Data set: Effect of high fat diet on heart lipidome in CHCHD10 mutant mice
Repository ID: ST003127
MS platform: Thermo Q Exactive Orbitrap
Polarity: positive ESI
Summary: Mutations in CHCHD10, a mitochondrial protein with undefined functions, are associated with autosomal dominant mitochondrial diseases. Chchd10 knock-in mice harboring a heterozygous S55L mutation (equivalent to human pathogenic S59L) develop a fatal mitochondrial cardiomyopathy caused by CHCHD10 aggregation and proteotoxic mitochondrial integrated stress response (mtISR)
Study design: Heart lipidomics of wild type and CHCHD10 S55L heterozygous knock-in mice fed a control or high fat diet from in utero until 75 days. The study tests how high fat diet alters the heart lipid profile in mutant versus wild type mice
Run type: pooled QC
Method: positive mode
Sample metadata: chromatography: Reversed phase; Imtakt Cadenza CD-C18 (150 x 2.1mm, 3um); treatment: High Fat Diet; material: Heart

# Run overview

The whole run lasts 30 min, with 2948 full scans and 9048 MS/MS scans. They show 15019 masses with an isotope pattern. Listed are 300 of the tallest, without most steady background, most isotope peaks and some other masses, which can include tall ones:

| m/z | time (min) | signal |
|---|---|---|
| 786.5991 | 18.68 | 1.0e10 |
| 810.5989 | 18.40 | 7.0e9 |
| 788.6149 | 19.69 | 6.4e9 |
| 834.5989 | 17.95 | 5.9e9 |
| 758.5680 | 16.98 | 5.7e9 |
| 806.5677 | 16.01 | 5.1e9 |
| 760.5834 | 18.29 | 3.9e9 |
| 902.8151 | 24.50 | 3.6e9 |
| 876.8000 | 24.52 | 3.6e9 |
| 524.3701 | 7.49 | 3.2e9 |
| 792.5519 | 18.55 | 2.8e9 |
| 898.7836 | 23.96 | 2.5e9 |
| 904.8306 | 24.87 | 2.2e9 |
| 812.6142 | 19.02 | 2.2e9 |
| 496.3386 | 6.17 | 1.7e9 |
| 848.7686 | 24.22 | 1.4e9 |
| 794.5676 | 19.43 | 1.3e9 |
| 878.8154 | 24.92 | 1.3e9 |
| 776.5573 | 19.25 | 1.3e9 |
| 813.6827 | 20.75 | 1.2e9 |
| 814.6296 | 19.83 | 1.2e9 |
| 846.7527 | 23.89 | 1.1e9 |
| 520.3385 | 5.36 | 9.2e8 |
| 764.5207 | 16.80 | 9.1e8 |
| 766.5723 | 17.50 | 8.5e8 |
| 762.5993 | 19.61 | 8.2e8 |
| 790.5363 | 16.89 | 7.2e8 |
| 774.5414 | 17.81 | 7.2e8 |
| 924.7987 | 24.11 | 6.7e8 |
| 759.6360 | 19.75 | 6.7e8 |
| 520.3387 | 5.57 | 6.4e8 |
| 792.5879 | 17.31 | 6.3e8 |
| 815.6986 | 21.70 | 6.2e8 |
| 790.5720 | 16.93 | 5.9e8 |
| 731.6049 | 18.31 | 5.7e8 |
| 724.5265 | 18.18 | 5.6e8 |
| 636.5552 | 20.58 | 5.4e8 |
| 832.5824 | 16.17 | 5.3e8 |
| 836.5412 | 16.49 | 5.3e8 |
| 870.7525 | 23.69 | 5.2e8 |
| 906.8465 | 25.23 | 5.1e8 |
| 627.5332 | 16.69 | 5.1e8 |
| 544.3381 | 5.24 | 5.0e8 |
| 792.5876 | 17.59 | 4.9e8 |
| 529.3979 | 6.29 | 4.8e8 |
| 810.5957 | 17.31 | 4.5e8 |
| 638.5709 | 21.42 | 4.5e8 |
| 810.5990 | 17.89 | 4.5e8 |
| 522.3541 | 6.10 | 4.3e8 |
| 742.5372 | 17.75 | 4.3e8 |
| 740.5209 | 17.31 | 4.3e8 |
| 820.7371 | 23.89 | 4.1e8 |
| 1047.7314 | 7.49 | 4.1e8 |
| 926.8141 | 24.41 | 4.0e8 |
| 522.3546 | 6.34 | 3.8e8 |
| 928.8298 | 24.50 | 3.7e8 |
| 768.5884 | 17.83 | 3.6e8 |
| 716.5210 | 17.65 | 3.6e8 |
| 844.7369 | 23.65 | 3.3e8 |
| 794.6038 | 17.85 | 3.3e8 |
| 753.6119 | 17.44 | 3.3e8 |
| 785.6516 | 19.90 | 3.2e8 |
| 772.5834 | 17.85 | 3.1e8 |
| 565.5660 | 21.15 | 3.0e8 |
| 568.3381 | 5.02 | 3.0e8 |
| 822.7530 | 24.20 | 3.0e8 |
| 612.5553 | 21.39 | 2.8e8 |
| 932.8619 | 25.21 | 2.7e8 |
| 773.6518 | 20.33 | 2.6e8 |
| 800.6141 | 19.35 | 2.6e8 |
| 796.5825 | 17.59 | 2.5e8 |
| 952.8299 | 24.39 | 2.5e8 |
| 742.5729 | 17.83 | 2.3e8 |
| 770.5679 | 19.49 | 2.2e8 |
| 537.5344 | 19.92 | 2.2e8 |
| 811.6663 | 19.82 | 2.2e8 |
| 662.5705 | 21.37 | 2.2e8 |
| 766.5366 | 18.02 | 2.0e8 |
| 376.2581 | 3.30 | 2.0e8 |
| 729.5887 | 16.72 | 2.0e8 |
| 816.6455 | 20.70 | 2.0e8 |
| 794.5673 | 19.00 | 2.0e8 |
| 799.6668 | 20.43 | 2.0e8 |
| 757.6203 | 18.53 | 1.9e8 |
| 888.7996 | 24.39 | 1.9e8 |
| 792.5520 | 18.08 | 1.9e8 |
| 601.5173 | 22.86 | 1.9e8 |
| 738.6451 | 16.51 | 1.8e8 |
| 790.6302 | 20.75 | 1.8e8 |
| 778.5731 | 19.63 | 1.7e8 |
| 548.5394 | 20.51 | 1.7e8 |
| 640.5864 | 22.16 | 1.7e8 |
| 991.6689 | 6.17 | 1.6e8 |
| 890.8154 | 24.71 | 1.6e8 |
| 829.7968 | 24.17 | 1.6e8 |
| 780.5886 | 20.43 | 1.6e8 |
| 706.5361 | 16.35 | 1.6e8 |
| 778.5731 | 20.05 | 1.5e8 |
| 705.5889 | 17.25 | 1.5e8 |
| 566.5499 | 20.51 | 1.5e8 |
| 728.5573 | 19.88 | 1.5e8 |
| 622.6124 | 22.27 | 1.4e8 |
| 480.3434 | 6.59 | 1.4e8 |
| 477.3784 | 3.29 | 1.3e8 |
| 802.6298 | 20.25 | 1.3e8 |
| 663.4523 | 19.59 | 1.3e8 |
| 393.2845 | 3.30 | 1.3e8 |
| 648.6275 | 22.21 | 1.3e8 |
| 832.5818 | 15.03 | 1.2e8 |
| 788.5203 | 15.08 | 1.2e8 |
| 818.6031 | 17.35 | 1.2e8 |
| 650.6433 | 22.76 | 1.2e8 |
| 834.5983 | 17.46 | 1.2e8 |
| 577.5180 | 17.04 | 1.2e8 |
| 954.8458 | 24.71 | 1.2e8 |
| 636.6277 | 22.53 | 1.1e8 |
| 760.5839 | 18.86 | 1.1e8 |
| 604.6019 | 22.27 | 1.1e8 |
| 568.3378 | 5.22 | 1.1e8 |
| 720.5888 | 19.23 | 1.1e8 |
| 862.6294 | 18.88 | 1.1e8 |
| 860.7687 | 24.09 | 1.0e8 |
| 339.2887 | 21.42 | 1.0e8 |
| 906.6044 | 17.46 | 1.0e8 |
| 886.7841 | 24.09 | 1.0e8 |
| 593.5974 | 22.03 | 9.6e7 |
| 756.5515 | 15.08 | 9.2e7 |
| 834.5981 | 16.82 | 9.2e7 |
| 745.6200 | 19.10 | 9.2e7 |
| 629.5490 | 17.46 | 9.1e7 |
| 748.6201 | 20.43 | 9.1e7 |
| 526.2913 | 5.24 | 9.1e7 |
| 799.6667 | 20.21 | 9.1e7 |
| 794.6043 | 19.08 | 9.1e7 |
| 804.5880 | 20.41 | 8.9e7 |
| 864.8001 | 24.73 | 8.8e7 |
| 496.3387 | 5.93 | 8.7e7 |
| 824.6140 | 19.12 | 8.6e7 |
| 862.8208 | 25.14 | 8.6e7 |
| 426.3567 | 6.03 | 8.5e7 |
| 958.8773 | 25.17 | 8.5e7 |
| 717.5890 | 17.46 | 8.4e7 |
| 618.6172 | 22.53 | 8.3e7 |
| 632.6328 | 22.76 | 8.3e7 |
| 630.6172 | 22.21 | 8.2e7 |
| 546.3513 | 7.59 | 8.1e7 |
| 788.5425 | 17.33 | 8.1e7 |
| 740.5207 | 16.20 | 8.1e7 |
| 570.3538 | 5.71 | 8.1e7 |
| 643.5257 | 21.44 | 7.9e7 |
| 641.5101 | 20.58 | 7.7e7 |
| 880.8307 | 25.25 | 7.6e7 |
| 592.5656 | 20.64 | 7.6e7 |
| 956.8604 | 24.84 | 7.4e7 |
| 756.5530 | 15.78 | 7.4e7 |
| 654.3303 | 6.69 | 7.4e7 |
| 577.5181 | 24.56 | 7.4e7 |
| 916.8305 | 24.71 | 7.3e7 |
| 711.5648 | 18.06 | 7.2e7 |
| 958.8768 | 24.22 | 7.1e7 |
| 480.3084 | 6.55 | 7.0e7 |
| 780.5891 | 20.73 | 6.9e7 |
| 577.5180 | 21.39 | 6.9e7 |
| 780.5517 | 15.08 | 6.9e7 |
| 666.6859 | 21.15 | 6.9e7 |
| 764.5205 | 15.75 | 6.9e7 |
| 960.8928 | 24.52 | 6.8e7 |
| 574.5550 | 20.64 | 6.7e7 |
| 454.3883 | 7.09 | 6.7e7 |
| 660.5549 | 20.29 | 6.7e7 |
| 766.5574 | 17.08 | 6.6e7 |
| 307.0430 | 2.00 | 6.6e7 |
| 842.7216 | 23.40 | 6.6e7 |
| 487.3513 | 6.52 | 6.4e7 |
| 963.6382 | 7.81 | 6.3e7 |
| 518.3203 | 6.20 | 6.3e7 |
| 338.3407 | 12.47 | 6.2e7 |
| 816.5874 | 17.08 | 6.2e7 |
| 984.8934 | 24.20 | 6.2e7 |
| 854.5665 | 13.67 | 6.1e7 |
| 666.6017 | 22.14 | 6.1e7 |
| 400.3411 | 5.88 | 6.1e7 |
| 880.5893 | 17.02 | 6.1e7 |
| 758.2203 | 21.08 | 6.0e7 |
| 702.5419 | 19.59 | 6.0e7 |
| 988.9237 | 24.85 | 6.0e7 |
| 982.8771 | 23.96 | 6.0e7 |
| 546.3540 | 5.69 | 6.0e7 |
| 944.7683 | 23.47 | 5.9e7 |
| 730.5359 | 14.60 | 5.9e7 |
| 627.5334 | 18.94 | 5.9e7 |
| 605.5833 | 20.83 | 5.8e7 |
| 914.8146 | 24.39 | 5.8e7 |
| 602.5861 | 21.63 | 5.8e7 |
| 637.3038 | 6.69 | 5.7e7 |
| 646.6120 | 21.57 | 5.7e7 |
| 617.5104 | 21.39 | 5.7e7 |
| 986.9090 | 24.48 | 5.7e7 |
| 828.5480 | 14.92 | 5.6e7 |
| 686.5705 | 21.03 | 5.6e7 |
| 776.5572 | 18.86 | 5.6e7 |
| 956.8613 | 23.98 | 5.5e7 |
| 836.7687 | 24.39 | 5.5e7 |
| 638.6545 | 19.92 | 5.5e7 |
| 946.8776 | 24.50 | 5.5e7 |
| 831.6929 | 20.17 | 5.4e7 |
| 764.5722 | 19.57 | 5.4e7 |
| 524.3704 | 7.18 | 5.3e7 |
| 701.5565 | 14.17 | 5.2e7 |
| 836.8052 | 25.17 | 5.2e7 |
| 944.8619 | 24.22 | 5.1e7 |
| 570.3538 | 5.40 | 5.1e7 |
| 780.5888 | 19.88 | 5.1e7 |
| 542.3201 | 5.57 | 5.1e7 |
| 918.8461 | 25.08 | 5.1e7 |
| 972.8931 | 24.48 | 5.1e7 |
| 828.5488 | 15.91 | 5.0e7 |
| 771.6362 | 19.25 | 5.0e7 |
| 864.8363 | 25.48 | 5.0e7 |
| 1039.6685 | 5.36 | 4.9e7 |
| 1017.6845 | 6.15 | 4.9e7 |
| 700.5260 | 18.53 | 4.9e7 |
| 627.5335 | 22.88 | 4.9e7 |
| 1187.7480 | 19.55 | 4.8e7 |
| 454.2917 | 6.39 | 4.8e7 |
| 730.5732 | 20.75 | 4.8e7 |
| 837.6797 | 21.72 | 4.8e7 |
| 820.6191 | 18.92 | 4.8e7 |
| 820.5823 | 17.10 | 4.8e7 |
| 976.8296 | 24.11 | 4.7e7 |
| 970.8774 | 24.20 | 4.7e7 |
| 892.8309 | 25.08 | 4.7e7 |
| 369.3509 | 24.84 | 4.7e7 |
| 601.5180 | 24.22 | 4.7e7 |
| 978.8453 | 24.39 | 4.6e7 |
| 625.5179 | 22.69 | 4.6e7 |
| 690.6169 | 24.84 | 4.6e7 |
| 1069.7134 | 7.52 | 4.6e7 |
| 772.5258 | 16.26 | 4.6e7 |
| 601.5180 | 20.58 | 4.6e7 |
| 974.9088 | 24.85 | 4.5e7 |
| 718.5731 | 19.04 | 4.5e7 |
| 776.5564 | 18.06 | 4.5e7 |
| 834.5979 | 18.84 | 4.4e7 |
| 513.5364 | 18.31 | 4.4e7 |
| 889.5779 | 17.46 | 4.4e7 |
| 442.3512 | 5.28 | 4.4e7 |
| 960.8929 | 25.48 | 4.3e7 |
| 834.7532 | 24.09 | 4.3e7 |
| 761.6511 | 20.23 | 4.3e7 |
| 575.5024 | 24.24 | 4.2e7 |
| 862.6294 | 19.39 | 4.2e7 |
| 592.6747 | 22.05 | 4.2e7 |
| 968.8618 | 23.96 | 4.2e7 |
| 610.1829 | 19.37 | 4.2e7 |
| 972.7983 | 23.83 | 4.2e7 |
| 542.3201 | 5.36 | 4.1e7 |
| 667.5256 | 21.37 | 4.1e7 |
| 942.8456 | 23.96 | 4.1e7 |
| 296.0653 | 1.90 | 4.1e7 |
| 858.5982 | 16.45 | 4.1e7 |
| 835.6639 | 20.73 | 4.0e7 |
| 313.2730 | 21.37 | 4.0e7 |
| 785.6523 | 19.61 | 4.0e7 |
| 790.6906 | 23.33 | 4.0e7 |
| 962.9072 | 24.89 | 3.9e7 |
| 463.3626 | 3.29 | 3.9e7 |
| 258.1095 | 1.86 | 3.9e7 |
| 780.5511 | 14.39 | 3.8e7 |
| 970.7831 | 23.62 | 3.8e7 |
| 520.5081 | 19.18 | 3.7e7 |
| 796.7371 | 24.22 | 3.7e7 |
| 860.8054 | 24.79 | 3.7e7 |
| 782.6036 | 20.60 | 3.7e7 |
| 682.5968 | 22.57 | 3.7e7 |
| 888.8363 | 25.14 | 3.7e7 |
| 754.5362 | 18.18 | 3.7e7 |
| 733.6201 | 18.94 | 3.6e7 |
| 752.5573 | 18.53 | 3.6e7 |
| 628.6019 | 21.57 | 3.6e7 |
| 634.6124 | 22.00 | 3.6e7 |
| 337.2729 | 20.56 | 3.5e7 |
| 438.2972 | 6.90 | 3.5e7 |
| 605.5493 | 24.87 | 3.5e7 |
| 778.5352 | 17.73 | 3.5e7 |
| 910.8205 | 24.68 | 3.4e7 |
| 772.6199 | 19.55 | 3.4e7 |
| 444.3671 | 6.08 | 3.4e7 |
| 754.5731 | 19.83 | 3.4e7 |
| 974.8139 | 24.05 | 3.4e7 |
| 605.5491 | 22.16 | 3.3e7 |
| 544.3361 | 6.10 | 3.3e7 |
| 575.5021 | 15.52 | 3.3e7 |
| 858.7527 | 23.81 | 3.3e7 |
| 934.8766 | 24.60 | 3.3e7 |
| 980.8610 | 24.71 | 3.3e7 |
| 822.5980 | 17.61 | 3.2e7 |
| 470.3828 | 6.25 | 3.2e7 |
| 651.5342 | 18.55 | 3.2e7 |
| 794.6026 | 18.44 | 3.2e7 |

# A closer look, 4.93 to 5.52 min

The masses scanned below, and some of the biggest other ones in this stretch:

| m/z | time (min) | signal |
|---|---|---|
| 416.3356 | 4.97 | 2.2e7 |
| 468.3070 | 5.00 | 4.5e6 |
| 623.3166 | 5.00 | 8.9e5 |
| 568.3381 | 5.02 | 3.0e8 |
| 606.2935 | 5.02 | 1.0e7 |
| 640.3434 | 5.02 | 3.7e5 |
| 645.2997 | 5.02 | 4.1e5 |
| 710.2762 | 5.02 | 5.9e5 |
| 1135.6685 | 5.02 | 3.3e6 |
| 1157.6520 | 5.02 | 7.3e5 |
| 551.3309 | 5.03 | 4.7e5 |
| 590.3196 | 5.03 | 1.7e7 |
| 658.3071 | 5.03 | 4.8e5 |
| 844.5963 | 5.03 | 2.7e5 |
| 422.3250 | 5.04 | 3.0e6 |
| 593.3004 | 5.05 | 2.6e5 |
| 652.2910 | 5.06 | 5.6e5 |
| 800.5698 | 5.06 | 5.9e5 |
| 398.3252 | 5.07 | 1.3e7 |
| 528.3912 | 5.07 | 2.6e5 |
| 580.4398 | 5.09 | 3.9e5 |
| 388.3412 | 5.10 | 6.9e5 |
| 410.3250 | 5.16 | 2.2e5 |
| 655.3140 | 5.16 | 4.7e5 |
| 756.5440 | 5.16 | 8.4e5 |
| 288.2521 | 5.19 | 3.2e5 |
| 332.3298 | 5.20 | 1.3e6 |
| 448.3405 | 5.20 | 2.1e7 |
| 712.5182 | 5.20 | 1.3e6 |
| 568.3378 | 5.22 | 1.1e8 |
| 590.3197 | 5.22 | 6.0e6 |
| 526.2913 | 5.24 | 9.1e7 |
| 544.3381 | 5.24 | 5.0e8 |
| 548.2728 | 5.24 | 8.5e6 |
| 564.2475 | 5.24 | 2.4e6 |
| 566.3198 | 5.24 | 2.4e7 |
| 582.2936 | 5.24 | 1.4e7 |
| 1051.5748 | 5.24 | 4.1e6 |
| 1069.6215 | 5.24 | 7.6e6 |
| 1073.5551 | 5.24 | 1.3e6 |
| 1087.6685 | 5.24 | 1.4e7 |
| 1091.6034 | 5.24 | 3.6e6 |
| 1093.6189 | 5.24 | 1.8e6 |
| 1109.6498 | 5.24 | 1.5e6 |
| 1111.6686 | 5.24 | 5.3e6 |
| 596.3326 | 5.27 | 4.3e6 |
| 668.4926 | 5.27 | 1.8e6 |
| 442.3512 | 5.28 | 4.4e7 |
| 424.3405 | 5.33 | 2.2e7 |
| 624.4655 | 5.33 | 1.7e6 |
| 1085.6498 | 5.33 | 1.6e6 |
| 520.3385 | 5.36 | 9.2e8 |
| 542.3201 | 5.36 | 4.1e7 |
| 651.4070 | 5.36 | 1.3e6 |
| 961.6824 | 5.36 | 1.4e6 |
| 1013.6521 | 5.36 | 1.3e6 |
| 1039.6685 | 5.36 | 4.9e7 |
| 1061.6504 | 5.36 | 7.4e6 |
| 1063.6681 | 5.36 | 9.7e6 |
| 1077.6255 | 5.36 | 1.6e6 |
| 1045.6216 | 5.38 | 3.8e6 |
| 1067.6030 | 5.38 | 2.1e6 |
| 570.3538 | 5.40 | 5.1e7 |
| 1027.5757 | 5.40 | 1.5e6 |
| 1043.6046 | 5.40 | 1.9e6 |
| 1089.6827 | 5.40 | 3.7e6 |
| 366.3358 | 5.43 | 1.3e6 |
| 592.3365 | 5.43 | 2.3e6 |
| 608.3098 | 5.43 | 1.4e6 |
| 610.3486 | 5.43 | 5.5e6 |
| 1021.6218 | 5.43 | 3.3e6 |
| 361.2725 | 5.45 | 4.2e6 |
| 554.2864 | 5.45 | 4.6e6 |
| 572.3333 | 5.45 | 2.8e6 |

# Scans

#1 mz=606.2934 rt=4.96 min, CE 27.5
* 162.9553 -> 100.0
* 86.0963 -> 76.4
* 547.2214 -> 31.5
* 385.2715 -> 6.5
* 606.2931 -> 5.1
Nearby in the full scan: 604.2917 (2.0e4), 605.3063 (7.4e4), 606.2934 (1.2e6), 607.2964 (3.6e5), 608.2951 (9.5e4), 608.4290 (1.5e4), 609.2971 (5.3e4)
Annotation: Probably LPC 22:6, C30H50NO7P, as [M+K]+. This ion alone may not settle the call.
Peak assignments:
86.0963 = C5H12N+
162.9553 = C2H5KO4P+
547.2214 = C27H41KO7P+ loss of C3H9N
606.2931 = precursor

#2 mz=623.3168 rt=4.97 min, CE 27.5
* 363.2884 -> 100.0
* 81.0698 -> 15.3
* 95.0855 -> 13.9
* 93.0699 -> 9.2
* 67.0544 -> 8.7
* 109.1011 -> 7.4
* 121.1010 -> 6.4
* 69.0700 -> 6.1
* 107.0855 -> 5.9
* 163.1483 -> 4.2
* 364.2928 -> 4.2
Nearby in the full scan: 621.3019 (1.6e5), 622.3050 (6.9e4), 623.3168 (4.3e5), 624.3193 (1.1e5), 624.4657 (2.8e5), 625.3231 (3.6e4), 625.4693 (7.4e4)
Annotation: Probably LPI 20:3, C29H51O12P, as [M+H]+.
Peak assignments:
67.0544 = C5H7+
69.0700 = C5H9+
81.0698 = C6H9+
93.0699 = C7H9+
95.0855 = C7H11+
107.0855 = C8H11+
109.1011 = C8H13+
121.1010 = C9H13+
163.1483 = C12H19+
363.2884 = C23H39O3+

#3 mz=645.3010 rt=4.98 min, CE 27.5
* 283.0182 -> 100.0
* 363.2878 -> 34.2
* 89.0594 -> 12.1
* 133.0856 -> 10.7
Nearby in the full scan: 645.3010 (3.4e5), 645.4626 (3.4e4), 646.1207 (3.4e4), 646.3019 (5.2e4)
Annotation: Appears at about the same time as scan 2, and the two masses fit one molecule, C29H51O12P, as [M+H]+ there and [M+Na]+ here. A weak lead: LPI 20:3, C29H51O12P, [M+Na]+. This ion alone may not settle the call.
Peak assignments:
89.0594 = C4H9O2+
133.0856 = C6H13O3+
283.0182 = C6H13NaO9P+

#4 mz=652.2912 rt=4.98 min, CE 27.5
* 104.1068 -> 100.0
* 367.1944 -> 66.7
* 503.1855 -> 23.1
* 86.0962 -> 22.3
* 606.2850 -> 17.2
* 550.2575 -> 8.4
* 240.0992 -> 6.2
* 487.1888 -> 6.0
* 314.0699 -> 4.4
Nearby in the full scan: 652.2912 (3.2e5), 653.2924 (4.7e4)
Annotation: Precursor loses CH2O2 to 606.2850. Small ions: 104.1068 C5H14NO+, 86.0962 C5H12N+. Possible markers: 104.1068 (choline), 86.0962 (leucine or isoleucine immonium).

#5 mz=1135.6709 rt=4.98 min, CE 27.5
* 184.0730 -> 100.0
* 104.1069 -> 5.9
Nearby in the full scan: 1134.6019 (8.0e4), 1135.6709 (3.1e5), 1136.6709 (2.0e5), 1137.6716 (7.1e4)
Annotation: Best ion formula, uncertain: C60H101N2O14P2+.
Peak assignments:
104.1069 = C5H14NO+

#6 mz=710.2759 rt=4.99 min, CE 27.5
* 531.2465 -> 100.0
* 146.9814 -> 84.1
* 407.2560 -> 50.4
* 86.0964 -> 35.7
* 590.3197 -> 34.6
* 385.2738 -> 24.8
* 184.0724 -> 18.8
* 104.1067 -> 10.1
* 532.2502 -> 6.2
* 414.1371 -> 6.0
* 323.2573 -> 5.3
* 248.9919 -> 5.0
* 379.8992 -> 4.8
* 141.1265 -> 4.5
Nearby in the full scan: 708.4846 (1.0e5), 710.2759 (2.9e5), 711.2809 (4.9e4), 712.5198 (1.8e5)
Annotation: Small ions: 104.1067 C5H14NO+, 86.0964 C5H12N+.

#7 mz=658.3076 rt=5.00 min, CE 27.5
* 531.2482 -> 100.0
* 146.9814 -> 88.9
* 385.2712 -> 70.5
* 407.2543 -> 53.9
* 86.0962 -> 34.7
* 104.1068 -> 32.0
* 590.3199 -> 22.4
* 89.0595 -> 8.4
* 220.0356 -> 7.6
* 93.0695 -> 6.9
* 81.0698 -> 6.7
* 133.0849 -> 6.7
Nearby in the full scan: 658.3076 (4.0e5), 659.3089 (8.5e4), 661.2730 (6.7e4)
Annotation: Small ions: 104.1068 C5H14NO+, 93.0695 C7H9+, 89.0595 C4H9O2+, 86.0962 C5H12N+, 81.0698 C6H9+. Possible markers: 104.1068 (choline), 86.0962 (leucine or isoleucine immonium).

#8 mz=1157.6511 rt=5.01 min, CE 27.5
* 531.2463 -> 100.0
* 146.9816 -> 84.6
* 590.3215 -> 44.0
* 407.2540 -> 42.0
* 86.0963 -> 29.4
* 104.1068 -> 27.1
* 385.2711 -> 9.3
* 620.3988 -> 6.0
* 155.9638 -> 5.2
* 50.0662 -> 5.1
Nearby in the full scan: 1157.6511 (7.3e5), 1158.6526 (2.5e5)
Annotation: Comes out with scan 1, and the two masses fit one molecule, C30H50NO7P, as [M+K]+ there and [2M+Na]+ here. The ion is then C60H100N2NaO14P2+.
Peak assignments:
86.0963 = C5H12N+
104.1068 = C5H14NO+
146.9816 = C2H5NaO4P+

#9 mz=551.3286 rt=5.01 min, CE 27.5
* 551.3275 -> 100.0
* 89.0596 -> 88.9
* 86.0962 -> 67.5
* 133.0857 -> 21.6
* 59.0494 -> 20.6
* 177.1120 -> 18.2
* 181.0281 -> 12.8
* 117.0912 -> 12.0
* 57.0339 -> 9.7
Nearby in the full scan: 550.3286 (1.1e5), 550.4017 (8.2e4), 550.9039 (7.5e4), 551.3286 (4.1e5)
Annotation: Small ions: 133.0857 C6H13O3+, 117.0912 C6H13O2+, 89.0596 C4H9O2+, 86.0962 C5H12N+, 59.0494 C3H7O+, 57.0339 C3H5O+. Possible markers: 133.0857 (polyethylene glycol unit), 89.0596 (polyethylene glycol unit), 86.0962 (leucine or isoleucine immonium). Formula candidates: C27H48N2NaO8+, score 0.46.

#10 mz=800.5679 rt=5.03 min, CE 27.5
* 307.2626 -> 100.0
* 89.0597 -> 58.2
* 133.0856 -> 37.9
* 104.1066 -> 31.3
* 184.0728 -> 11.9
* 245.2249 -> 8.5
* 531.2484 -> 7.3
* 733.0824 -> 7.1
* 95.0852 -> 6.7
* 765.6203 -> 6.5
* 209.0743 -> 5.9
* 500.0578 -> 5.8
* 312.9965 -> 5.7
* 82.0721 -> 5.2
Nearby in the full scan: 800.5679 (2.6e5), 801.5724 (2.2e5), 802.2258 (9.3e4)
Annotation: Small ions: 133.0856 C6H13O3+, 104.1066 C5H14NO+, 95.0852 C7H11+, 89.0597 C4H9O2+. Possible markers: 133.0856 (polyethylene glycol unit), 104.1066 (choline), 89.0597 (polyethylene glycol unit).

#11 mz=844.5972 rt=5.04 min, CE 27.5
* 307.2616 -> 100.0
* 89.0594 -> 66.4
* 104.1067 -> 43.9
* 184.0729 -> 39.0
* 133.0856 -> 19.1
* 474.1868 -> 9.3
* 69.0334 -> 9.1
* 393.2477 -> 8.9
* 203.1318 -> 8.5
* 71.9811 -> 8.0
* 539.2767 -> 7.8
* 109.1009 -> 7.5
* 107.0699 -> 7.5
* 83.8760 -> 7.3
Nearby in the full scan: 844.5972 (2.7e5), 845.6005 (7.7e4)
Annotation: Small ions: 133.0856 C6H13O3+, 109.1009 C8H13+, 107.0699 C4H11O3+, 104.1067 C5H14NO+, 89.0594 C4H9O2+, 69.0334 C4H5O+. Possible markers: 133.0856 (polyethylene glycol unit), 104.1067 (choline), 89.0594 (polyethylene glycol unit).

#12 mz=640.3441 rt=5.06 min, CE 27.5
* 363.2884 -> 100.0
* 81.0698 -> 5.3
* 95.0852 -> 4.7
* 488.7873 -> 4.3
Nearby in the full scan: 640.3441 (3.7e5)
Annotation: Elutes with scan 2, and the two masses fit one molecule, C29H51O12P, as [M+H]+ there and [M+NH4]+ here. A weak lead: LPI 20:3, C29H51O12P, [M+NH4]+. This ion alone may not settle the call.
Peak assignments:
81.0698 = C6H9+
95.0852 = C7H11+
363.2884 = C23H39O3+

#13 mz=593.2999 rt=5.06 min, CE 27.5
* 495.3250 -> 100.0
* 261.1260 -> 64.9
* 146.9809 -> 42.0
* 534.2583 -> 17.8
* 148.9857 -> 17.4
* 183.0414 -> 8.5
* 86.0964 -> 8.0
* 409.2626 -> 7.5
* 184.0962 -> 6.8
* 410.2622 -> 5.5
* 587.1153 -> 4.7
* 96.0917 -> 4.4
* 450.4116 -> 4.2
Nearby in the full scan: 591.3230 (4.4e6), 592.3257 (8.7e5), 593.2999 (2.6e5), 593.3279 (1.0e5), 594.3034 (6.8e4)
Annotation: Precursor loses H3PO4 to 495.3250. Small ions: 86.0964 C5H12N+.

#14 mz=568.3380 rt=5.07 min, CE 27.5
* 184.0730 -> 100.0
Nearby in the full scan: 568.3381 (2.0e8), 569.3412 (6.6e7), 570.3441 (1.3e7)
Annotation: Elutes with scan 1, and together they fit one molecule, C30H50NO7P, as [M+K]+ there and [M+H]+ here. Probably LPC 22:6, C30H50NO7P, as [M+H]+.

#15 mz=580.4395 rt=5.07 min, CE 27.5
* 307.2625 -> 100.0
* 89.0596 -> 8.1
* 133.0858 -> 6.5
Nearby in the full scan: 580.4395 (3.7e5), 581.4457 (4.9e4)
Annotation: Ion C30H62NO9+, likely [M+NH4]+ of C30H58O9; structure open.
Chance of each structure for C30H58O9 [M+NH4]+:
0.14 CCCCCCC(O)CC=CCCCCCCCC(=O)OCCOCCOCCOCCOCCOCCO (in silico)
0.86 not listed
Peak assignments:
89.0596 = C4H9O2+
133.0858 = C6H13O3+
307.2625 = C20H35O2+

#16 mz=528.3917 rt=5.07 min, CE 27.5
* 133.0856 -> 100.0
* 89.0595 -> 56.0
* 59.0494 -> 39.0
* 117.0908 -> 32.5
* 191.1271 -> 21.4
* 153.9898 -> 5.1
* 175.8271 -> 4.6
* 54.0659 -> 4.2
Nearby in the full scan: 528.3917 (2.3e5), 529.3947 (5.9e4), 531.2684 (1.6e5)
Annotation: Small ions: 133.0856 C6H13O3+, 117.0908 C6H13O2+, 89.0595 C4H9O2+, 59.0494 C3H7O+. Possible markers: 133.0856 (polyethylene glycol unit), 89.0595 (polyethylene glycol unit).

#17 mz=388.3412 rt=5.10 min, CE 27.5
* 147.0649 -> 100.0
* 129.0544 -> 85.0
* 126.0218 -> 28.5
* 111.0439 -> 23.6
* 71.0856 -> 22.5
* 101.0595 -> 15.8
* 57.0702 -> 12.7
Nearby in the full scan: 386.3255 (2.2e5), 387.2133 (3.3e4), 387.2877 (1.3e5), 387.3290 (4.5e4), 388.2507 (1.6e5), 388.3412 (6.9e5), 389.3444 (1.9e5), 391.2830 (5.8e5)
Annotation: Composition C22H46NO4+; not identified further. Class: Fatty Acyls.
Peak assignments:
57.0702 = C4H9+
71.0856 = C5H11+
101.0595 = C5H9O2+
111.0439 = C6H7O2+
129.0544 = C6H9O3+
147.0649 = C6H11O4+

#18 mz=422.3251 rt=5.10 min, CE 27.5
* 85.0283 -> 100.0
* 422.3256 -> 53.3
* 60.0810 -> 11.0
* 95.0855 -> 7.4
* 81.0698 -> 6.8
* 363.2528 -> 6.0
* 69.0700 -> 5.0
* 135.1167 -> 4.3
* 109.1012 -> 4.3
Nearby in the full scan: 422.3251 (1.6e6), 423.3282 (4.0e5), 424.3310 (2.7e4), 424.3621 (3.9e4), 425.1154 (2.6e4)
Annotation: Lipid: CAR 18:3 (C25H43NO4, [M+H]+).
Peak assignments:
60.0810 = C3H10N+
69.0700 = C5H9+
81.0698 = C6H9+
85.0283 = C4H5O2+
95.0855 = C7H11+
109.1012 = C8H13+
135.1167 = C10H15+
363.2528 = C22H35O4+ loss of C3H9N
422.3256 = precursor

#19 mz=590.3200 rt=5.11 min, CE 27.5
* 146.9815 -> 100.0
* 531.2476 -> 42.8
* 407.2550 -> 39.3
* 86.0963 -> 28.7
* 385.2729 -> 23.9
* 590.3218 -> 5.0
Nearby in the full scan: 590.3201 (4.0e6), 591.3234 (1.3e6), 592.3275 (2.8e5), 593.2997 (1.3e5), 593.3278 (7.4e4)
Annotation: Appears at about the same time as scan 1, and together they fit one molecule, C30H50NO7P, as [M+K]+ there and [M+Na]+ here. A weak lead: LPC 22:6, C30H50NO7P, [M+Na]+.
Peak assignments:
86.0963 = C5H12N+
146.9815 = C2H5NaO4P+
385.2729 = C25H37O3+
531.2476 = C27H41NaO7P+ loss of C3H9N
590.3218 = precursor

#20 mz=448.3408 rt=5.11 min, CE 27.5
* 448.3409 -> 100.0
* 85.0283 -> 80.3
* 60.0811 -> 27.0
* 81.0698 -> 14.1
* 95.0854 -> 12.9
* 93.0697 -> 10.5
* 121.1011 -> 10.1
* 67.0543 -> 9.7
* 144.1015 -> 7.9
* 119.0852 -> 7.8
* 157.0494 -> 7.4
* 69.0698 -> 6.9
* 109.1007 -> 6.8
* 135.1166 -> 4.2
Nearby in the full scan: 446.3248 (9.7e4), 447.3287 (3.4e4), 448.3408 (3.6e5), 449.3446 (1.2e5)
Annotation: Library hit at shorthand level: CAR 20:4 | C27H45NO4 | [M+H]+.
Peak assignments:
60.0811 = C3H10N+
67.0543 = C5H7+
69.0698 = C5H9+
81.0698 = C6H9+
85.0283 = C4H5O2+
93.0697 = C7H9+
95.0854 = C7H11+
109.1007 = C8H13+
119.0852 = C9H11+
121.1011 = C9H13+
135.1166 = C10H15+
144.1015 = C7H14NO2+
157.0494 = C7H9O4+
448.3409 = precursor

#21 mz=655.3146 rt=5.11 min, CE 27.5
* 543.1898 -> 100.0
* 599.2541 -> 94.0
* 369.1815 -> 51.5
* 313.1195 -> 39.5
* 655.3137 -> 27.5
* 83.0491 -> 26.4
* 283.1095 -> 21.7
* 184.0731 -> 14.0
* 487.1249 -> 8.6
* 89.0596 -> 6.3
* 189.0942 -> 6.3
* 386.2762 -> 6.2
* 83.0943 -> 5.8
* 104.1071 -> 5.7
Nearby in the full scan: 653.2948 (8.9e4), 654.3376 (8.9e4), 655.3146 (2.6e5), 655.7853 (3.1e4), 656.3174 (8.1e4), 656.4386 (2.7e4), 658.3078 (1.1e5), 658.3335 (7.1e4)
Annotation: Formula only (level 4): C32H40F2N8O5, [M+H]+.
Peak assignments:
83.0491 = C5H7O+
104.1071 = C5H14NO+
189.0942 = C7H11F2N4+
543.1898 = C24H25F2N8O5+
599.2541 = C28H33F2N8O5+ loss of C4H8
655.3137 = precursor

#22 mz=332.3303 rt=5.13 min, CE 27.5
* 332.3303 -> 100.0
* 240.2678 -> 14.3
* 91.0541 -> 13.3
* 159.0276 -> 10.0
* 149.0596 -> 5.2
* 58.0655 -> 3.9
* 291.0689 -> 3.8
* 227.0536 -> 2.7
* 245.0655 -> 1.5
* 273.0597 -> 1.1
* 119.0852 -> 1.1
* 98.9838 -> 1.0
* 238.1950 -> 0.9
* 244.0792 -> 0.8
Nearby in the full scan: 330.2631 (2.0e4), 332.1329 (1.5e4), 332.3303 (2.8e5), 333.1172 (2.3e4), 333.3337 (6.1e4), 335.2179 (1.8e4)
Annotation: [M]+ of C23H42N: Benzyl-dimethyl-tetradecylammonium, CCCCCCCCCCCCCC[N+](C)(C)Cc1ccccc1, or an isomer much like it. Class: Benzene and substituted derivatives.
Peak assignments:
58.0655 = C3H8N+
91.0541 = C7H7+
119.0852 = C9H11+
240.2678 = C16H34N+ loss of C7H8
332.3303 = precursor

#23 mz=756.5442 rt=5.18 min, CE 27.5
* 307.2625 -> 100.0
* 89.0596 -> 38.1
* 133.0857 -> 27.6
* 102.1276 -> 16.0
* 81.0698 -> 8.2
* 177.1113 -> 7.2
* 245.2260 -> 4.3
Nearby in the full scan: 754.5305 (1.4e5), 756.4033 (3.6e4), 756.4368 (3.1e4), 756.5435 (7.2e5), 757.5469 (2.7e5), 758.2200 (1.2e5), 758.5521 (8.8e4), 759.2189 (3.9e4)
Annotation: Small ions: 133.0857 C6H13O3+, 102.1276 C6H16N+, 89.0596 C4H9O2+, 81.0698 C6H9+. Possible markers: 133.0857 (polyethylene glycol unit), 89.0596 (polyethylene glycol unit).

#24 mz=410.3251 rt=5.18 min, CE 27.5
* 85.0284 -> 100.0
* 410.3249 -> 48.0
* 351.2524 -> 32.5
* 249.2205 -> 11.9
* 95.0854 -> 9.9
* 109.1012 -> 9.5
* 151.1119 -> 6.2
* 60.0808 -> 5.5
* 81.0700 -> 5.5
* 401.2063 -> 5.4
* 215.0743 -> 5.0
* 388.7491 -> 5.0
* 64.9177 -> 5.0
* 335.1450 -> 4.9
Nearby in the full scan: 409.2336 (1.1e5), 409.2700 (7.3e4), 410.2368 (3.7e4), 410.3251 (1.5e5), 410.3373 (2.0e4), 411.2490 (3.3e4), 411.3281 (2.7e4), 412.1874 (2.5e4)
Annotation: Composition C24H44NO4+; not identified further. Class: Fatty Acyls.
Peak assignments:
60.0808 = C3H10N+
81.0700 = C6H9+
85.0284 = C4H5O2+
95.0854 = C7H11+
109.1012 = C8H13+
151.1119 = C10H15O+
249.2205 = C17H29O+
351.2524 = C21H35O4+ loss of C3H9N
410.3249 = precursor

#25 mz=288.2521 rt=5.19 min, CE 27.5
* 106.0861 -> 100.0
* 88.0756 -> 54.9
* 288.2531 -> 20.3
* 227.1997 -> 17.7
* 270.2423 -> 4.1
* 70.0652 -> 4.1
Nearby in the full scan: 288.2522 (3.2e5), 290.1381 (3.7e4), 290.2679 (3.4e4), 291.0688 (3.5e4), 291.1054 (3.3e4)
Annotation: Putatively Lauryl diethanolamide (C16H33NO3, [M+H]+): CCCCCCCCCCCC(=O)N(CCO)CCO Chain isomers are possible. Belongs to Lipids and lipid-like molecules / Fatty Acyls.
Peak assignments:
70.0652 = C4H8N+
88.0756 = C4H10NO+
106.0861 = C4H12NO2+
227.1997 = C14H27O2+ loss of C2H7NO
270.2423 = C16H32NO2+ loss of H2O
288.2531 = precursor

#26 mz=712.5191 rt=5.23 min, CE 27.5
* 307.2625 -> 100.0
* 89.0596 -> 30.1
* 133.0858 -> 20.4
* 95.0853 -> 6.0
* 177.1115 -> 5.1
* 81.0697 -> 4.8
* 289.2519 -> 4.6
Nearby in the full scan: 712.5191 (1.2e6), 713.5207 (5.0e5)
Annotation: Ion C36H74NO12+, likely [M+NH4]+ of C36H70O12; structure open.
Chance of each structure for C36H70O12 [M+NH4]+:
0.16 CCCCCCC(O)CC=CCCCCCCCC(=O)OCCOCCOCCOCCOCCOCCOCCOCCOCCO (in silico)
0.84 not listed
Peak assignments:
81.0697 = C6H9+
89.0596 = C4H9O2+
95.0853 = C7H11+
133.0858 = C6H13O3+
177.1115 = C8H17O4+
289.2519 = C20H33O+
307.2625 = C20H35O2+

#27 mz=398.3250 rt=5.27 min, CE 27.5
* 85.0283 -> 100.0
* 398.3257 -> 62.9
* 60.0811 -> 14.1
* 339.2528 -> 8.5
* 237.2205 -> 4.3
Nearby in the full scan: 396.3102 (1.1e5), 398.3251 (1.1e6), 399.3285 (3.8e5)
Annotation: Lipid: CAR 16:1 (C23H43NO4, [M+H]+).
Peak assignments:
60.0811 = C3H10N+
85.0283 = C4H5O2+
237.2205 = C16H29O+
339.2528 = C20H35O4+ loss of C3H9N
398.3257 = precursor

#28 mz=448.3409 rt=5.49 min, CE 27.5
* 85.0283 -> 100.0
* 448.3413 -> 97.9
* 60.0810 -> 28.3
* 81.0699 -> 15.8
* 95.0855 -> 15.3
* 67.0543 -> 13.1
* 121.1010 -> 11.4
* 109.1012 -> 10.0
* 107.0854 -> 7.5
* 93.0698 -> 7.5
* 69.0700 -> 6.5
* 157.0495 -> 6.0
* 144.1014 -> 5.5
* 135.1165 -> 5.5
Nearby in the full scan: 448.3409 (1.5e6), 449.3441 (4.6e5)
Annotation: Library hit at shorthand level: CAR 20:4 | C27H45NO4 | [M+H]+. (acylcarnitine).
Peak assignments:
60.0810 = C3H10N+
67.0543 = C5H7+
69.0700 = C5H9+
81.0699 = C6H9+
85.0283 = C4H5O2+
93.0698 = C7H9+
95.0855 = C7H11+
107.0854 = C8H11+
109.1012 = C8H13+
121.1010 = C9H13+
135.1165 = C10H15+
144.1014 = C7H14NO2+
157.0495 = C7H9O4+
448.3413 = precursor

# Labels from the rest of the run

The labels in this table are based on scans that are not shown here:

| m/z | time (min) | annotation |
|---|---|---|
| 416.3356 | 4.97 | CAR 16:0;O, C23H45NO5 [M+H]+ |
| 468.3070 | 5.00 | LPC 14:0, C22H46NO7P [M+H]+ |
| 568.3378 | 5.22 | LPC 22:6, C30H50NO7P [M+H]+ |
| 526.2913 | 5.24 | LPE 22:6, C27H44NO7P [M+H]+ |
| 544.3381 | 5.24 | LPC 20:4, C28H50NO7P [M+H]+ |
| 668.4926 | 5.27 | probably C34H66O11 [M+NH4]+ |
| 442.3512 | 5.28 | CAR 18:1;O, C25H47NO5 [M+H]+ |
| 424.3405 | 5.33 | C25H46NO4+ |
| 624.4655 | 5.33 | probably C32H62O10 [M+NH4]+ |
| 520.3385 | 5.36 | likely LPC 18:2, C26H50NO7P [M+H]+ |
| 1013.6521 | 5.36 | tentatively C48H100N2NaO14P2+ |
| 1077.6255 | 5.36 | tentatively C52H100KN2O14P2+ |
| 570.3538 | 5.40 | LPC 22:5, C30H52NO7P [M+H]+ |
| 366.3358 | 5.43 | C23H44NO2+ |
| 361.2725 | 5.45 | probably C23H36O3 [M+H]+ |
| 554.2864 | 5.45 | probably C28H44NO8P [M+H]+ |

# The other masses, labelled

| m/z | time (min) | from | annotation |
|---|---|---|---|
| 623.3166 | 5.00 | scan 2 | likely LPI 20:3, C29H51O12P [M+H]+ |
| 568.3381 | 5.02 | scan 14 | likely LPC 22:6, C30H50NO7P [M+H]+ |
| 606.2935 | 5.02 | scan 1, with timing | probably [M+K]+ of the molecule that gives 568.3381 (likely LPC 22:6) |
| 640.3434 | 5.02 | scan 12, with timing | probably [M+NH4]+ of the molecule that gives 623.3166 (likely LPI 20:3) |
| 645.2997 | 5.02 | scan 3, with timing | probably [M+Na]+ of the molecule that gives 623.3166 (likely LPI 20:3) |
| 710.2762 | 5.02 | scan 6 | not assigned |
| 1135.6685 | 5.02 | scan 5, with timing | probably [2M+H]+ of the molecule that gives 568.3381 (likely LPC 22:6) |
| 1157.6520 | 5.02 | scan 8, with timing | probably [2M+Na]+ of the molecule that gives 568.3381 (likely LPC 22:6) |
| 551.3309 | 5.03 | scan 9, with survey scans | probably an isotope peak of 550.3271 |
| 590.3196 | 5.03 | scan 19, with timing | probably [M+Na]+ of the molecule that gives 568.3381 (likely LPC 22:6) |
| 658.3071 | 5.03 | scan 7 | not assigned |
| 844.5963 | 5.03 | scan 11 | not assigned |
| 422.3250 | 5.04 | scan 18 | CAR 18:3, C25H43NO4 [M+H]+ |
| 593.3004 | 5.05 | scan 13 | not assigned |
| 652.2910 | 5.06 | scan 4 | not assigned |
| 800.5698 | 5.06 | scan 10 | not assigned |
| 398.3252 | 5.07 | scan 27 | CAR 16:1, C23H43NO4 [M+H]+ |
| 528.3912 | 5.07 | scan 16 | not assigned |
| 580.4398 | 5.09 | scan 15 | probably C30H58O9 [M+NH4]+ |
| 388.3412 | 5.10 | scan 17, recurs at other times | C22H46NO4+ (perhaps background, or a peak's tail) |
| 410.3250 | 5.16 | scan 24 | C24H44NO4+ |
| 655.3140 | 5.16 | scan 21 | probably C32H40F2N8O5 [M+H]+ |
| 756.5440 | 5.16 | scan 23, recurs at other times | not assigned (perhaps background, or a peak's tail) |
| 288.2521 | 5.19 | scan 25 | putatively Lauryl diethanolamide or an isomer, C16H33NO3 [M+H]+, usually a lab contaminant |
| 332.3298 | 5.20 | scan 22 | Benzyl-dimethyl-tetradecylammonium or an isomer, C23H42N [M]+, usually a lab contaminant |
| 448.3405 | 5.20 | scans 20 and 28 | putatively CAR 20:4, C27H45NO4 [M+H]+ |
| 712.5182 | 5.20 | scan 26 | probably C36H70O12 [M+NH4]+ |
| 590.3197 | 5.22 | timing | probably [M+Na]+ of the molecule that gives 568.3378 (LPC 22:6) |
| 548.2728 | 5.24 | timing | probably [M+Na]+ of the molecule that gives 526.2913 (LPE 22:6) |
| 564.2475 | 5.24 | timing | probably [M+K]+ of the molecule that gives 526.2913 (LPE 22:6) |
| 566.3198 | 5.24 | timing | probably [M+Na]+ of the molecule that gives 544.3381 (LPC 20:4) |
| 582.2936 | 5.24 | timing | probably [M+K]+ of the molecule that gives 544.3381 (LPC 20:4) |
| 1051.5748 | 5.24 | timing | probably [2M+H]+ of the molecule that gives 526.2913 (LPE 22:6) |
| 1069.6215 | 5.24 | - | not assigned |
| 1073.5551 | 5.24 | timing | probably [2M+Na]+ of the molecule that gives 526.2913 (LPE 22:6) |
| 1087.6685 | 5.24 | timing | probably [2M+H]+ of the molecule that gives 544.3381 (LPC 20:4) |
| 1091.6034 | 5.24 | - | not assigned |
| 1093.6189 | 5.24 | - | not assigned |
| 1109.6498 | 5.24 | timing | probably [2M+Na]+ of the molecule that gives 544.3381 (LPC 20:4) |
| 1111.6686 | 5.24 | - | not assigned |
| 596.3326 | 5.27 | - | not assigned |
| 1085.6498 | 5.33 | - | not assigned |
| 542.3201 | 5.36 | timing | probably [M+Na]+ of the molecule that gives 520.3385 (likely LPC 18:2) |
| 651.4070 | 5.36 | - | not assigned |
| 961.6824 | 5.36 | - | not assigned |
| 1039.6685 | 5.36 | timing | probably [2M+H]+ of the molecule that gives 520.3385 (likely LPC 18:2) |
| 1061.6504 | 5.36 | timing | probably [2M+Na]+ of the molecule that gives 520.3385 (likely LPC 18:2) |
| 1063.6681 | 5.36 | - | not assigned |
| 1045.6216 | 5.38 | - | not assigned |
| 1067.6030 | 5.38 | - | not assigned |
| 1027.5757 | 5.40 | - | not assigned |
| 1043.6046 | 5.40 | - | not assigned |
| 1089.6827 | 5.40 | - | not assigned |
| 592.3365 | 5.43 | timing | probably [M+Na]+ of the molecule that gives 570.3538 (LPC 22:5) |
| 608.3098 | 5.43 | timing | probably [M+K]+ of the molecule that gives 570.3538 (LPC 22:5) |
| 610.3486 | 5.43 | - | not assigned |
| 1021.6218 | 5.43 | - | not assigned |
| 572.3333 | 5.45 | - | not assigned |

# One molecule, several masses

- At 5.00 min, 3 masses probably come from one molecule, likely LPI 20:3 (C29H51O12P): 623.3166 [M+H]+, 645.2997 [M+Na]+ and 640.3434 [M+NH4]+.
- At 5.02 min, 5 masses probably come from one molecule, likely LPC 22:6 (C30H50NO7P): 568.3381 [M+H]+, 590.3196 [M+Na]+, 606.2935 [M+K]+, 1135.6685 [2M+H]+ and 1157.6520 [2M+Na]+.
- At 5.22 min, 2 masses probably come from one molecule, LPC 22:6 (C30H50NO7P): 568.3378 [M+H]+ and 590.3197 [M+Na]+.
- At 5.24 min, 5 masses probably come from one molecule, LPC 20:4 (C28H50NO7P): 544.3381 [M+H]+, 566.3198 [M+Na]+, 582.2936 [M+K]+, 1087.6685 [2M+H]+ and 1109.6498 [2M+Na]+.
- At 5.24 min, 5 masses probably come from one molecule, LPE 22:6 (C27H44NO7P): 526.2913 [M+H]+, 548.2728 [M+Na]+, 564.2475 [M+K]+, 1051.5748 [2M+H]+ and 1073.5551 [2M+Na]+.
- At 5.36 min, 4 masses probably come from one molecule, likely LPC 18:2 (C26H50NO7P): 520.3385 [M+H]+, 542.3201 [M+Na]+, 1039.6685 [2M+H]+ and 1061.6504 [2M+Na]+.
- At 5.40 min, 3 masses probably come from one molecule, LPC 22:5 (C30H52NO7P): 570.3538 [M+H]+, 592.3365 [M+Na]+ and 608.3098 [M+K]+.